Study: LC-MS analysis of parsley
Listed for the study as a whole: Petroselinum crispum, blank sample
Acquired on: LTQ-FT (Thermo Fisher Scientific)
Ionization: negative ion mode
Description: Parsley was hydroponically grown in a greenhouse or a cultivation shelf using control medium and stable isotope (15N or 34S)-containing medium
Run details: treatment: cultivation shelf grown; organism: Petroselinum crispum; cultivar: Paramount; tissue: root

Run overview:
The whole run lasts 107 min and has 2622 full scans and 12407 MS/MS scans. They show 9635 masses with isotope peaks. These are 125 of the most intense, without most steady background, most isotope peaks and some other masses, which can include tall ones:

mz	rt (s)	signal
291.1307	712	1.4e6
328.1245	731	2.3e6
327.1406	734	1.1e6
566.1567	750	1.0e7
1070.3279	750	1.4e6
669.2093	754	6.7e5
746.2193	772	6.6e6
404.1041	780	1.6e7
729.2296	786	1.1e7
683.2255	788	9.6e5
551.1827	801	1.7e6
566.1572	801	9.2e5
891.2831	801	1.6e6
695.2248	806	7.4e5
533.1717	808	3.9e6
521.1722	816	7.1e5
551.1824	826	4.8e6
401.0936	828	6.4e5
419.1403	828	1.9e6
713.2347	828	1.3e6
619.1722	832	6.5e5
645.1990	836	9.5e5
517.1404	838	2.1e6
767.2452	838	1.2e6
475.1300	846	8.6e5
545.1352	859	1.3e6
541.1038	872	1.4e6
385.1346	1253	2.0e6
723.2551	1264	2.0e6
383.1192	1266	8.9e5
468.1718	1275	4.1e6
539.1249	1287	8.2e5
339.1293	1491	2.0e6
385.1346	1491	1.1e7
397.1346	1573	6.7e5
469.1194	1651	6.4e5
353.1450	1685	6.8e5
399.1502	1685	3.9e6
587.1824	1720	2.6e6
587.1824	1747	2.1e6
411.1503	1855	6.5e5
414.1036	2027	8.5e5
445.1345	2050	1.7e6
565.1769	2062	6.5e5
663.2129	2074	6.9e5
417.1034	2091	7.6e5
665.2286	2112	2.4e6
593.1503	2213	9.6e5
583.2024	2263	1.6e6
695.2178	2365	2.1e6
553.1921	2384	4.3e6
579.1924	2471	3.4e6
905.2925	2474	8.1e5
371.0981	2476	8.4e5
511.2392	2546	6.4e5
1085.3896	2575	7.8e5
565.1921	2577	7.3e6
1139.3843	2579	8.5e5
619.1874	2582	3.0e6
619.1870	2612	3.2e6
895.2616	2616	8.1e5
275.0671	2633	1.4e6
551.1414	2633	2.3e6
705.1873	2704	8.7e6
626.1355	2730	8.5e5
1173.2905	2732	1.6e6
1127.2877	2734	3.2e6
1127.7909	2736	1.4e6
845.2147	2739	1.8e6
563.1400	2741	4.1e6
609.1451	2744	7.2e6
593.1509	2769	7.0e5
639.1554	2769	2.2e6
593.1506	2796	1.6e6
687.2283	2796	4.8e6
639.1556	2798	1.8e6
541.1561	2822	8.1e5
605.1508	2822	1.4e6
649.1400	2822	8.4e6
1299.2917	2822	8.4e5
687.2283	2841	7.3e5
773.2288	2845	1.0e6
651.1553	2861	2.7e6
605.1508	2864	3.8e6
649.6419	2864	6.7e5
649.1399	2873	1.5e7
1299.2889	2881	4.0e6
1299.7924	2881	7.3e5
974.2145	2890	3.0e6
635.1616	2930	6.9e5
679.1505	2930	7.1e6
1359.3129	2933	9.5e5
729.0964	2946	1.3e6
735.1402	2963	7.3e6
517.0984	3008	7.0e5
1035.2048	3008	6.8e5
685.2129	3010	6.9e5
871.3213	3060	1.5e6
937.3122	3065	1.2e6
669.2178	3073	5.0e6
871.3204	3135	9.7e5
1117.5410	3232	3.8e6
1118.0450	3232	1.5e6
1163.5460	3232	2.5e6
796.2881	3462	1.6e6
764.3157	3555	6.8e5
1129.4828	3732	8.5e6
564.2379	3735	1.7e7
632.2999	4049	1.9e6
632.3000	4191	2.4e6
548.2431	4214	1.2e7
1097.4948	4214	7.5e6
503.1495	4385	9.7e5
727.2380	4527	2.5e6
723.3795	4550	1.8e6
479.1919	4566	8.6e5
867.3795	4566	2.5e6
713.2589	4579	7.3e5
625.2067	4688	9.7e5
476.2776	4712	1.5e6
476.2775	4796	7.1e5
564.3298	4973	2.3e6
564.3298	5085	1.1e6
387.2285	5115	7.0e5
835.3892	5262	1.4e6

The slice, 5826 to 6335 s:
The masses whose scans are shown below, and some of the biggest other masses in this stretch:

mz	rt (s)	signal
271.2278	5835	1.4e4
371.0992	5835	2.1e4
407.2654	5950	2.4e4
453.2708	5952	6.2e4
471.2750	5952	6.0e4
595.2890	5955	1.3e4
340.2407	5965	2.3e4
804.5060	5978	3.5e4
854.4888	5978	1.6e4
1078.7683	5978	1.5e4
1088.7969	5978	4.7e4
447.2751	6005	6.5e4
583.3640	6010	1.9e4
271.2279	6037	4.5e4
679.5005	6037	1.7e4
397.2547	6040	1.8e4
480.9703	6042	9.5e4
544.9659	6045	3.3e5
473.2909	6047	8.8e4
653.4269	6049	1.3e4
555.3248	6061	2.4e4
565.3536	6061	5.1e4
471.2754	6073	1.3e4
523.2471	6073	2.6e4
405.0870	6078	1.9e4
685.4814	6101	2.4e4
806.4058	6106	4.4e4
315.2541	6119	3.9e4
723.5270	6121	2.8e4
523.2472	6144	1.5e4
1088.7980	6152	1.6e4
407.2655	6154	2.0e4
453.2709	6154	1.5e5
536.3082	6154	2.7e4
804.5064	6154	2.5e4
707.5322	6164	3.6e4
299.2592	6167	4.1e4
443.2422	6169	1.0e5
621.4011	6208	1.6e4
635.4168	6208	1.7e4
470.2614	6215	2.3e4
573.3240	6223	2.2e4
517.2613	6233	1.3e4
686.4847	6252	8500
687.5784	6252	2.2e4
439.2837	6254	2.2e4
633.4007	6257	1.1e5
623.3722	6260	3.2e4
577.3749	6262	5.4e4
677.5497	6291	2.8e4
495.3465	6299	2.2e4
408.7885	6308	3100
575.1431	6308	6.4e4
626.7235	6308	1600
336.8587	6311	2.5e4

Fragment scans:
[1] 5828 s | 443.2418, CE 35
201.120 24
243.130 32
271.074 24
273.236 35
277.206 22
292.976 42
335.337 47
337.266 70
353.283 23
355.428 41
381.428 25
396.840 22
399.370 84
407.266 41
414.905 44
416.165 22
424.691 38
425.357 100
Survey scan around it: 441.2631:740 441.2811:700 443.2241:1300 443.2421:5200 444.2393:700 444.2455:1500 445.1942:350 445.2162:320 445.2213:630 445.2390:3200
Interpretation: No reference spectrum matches. No confident formula. Losses from the precursor: HCl to 407.266.

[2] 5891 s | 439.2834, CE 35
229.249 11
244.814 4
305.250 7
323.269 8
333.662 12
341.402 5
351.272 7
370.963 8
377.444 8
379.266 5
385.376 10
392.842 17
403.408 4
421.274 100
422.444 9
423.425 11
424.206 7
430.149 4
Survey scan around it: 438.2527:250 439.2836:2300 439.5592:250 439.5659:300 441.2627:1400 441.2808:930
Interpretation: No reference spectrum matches. Candidate ion formulas, none certain: C21H44O7P-, score 0.56; C28H39O4-, score 0.21; C22H44ClO6-, score 0.14. If C21H44O7P-: fragment formulas: 421.274 C21H42O6P-, 305.250 C20H33O2-. Losses from the precursor: H2O to 421.274.

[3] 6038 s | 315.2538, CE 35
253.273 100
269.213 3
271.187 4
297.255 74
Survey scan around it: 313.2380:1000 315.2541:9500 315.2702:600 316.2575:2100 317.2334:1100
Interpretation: Best ion formula, uncertain: C18H35O4-. Much of the strong signal is not assigned to this ion.

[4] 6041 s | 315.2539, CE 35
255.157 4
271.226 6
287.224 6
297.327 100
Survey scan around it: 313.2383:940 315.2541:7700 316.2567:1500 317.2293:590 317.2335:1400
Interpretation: Ion formula C18H35O4-; adduct and structure open. Much of the strong signal is not assigned to this ion.

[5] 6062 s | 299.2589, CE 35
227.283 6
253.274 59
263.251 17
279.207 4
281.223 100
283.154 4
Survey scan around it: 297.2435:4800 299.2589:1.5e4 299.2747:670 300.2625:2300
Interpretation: Best ion formula, uncertain: C18H35O3-. Much of the strong signal is not assigned to this ion.

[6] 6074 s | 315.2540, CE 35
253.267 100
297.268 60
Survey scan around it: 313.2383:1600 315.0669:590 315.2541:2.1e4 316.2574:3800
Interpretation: Best ion formula, uncertain: C18H35O4-. Much of the strong signal is not assigned to this ion.

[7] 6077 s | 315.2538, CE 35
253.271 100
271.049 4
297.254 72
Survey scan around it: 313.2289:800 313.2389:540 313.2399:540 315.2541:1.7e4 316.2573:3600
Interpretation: Best ion formula, uncertain: C18H35O4-. Much of the strong signal is not assigned to this ion.

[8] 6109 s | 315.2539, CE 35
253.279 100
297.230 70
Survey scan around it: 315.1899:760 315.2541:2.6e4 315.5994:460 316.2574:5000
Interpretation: Best ion formula, uncertain: C18H35O4-. Much of the strong signal is not assigned to this ion.

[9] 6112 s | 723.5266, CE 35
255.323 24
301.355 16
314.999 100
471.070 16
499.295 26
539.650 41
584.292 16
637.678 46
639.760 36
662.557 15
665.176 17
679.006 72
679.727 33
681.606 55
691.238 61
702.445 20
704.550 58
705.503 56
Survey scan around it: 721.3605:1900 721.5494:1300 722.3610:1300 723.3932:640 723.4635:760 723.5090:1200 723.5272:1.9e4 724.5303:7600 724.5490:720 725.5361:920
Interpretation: Best ion formula, uncertain: C38H75O12-. Much of the strong signal is not assigned to this ion.

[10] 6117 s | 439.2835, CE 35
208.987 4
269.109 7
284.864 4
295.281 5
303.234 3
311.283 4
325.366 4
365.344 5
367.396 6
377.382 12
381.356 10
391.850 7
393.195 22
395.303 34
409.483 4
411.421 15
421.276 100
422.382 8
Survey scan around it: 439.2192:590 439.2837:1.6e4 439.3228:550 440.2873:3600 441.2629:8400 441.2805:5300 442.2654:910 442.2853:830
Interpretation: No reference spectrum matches. Candidate ion formulas, none certain: C22H40N4O3P-, score 0.45.

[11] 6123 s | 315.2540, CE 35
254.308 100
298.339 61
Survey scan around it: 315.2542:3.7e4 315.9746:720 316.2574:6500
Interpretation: Best ion formula, uncertain: C18H35O4-. Much of the strong signal is not assigned to this ion.

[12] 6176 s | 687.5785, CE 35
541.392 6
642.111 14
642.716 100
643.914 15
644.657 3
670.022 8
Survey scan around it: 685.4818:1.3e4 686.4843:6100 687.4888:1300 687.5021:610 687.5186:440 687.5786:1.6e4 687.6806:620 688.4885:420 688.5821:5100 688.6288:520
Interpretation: Best ion formula, uncertain: C40H79O8-. A better scan would help confirm this. Much of the strong signal is not assigned to this ion.

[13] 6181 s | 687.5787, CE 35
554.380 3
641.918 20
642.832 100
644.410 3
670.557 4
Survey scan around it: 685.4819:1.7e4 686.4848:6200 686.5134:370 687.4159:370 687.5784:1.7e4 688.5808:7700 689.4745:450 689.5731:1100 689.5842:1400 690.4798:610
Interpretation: Best ion formula, uncertain: C40H79O8-. A better scan would help confirm this. Much of the strong signal is not assigned to this ion.

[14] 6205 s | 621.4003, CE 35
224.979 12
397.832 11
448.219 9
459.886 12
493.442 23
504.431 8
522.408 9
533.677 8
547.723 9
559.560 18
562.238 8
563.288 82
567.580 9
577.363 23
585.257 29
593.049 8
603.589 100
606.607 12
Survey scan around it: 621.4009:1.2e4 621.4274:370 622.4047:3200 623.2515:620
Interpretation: Best ion formula, uncertain: C35H57O9-. A better scan would help confirm this. Much of the strong signal is not assigned to this ion.

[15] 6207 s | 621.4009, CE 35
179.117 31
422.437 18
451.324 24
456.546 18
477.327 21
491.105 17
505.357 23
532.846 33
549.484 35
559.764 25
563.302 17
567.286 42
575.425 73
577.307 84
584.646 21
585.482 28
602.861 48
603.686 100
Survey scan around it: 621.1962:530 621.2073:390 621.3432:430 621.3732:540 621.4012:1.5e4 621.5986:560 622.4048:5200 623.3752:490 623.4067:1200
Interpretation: Best ion formula, uncertain: C35H57O9-. A better scan would help confirm this. Much of the strong signal is not assigned to this ion.

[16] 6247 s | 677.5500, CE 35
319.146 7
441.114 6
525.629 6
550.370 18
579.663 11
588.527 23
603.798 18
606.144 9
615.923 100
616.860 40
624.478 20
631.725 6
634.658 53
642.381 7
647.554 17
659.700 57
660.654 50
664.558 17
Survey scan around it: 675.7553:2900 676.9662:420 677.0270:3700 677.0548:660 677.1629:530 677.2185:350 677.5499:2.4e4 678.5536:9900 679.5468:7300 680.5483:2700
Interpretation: Likely inorganic or metal-containing ion.

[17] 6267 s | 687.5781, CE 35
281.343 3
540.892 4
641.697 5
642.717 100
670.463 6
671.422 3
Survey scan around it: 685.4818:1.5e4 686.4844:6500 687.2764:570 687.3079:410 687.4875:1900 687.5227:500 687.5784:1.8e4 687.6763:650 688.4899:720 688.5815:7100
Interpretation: Likely inorganic or metal-containing ion.

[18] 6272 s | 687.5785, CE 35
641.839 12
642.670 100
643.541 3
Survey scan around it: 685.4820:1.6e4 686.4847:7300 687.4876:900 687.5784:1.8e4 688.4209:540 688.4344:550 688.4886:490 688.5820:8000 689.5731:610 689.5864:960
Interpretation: Likely inorganic or metal-containing ion.

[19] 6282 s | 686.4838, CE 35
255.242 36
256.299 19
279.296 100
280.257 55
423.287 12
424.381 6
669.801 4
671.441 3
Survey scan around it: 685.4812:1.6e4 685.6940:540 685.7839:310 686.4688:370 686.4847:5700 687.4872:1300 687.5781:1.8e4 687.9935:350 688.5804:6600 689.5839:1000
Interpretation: Best ion formula, uncertain: C38H70O8P-. What was isolated is the M+1 isotope of that ion.

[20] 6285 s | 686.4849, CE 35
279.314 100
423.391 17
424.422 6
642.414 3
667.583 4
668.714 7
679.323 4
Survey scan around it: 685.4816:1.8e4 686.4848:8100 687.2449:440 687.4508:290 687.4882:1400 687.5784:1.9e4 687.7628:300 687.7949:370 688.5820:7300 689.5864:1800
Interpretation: Best ion formula, uncertain: C38H70O8P-. What was isolated is the M+1 isotope of that ion.

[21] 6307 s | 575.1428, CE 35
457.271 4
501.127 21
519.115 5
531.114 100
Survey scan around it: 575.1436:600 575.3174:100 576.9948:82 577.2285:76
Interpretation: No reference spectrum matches. Candidate ion formulas, none certain: C27H27O14-, score 0.34.

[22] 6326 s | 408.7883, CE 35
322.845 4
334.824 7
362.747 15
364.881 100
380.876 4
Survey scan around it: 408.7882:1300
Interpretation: Likely inorganic or metal-containing ion.

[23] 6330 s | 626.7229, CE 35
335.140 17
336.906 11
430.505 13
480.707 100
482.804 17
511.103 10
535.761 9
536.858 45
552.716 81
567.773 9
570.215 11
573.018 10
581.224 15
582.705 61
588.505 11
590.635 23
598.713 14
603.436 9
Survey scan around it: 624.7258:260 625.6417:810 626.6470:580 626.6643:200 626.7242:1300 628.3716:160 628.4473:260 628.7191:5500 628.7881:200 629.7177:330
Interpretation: Likely inorganic or metal-containing ion.

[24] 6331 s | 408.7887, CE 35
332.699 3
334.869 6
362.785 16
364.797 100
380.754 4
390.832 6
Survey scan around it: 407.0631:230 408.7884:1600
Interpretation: Likely inorganic or metal-containing ion.

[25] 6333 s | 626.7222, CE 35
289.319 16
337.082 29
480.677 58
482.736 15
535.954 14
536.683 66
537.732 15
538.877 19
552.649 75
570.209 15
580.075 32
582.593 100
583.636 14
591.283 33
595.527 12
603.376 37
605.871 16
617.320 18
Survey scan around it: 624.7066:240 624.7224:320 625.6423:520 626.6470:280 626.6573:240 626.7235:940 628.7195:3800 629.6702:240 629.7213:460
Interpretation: Likely inorganic or metal-containing ion.

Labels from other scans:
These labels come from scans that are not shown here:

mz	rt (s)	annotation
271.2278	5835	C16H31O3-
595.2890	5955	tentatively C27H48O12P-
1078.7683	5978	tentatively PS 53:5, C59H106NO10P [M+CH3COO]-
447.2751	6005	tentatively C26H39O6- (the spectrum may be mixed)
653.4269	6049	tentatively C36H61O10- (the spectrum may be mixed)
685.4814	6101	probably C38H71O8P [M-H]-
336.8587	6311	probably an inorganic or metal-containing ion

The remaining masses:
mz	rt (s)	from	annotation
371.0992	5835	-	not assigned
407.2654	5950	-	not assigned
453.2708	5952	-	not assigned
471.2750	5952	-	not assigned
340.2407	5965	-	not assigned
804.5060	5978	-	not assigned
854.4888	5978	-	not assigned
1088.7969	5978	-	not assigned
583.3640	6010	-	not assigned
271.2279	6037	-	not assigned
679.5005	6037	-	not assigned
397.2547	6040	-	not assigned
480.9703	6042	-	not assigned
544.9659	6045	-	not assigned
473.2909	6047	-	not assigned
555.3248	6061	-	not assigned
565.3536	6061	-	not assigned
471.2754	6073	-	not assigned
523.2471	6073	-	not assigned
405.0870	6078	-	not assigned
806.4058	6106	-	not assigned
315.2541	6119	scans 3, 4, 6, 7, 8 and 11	tentatively C18H35O4- (the spectrum may be mixed)
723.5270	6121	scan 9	tentatively C38H75O12- (the spectrum may be mixed)
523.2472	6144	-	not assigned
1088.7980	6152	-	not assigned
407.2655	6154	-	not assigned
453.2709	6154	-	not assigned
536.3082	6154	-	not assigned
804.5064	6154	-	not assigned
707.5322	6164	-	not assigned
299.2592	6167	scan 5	tentatively C18H35O3- (the spectrum may be mixed)
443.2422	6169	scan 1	not assigned
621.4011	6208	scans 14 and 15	tentatively C35H57O9- (the spectrum may be mixed)
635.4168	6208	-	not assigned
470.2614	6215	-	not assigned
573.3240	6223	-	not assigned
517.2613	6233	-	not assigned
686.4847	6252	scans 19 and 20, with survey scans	probably an isotope peak of 685.4814
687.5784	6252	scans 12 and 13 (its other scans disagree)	tentatively C40H79O8- (the spectrum may be mixed)
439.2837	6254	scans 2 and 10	not assigned
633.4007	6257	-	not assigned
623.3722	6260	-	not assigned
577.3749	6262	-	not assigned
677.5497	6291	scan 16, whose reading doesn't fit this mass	not assigned
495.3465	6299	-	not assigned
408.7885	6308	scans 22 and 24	probably an inorganic or metal-containing ion
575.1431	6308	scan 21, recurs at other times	not assigned (perhaps background, or a peak's tail)
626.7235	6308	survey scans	probably an isotope peak of 624.7237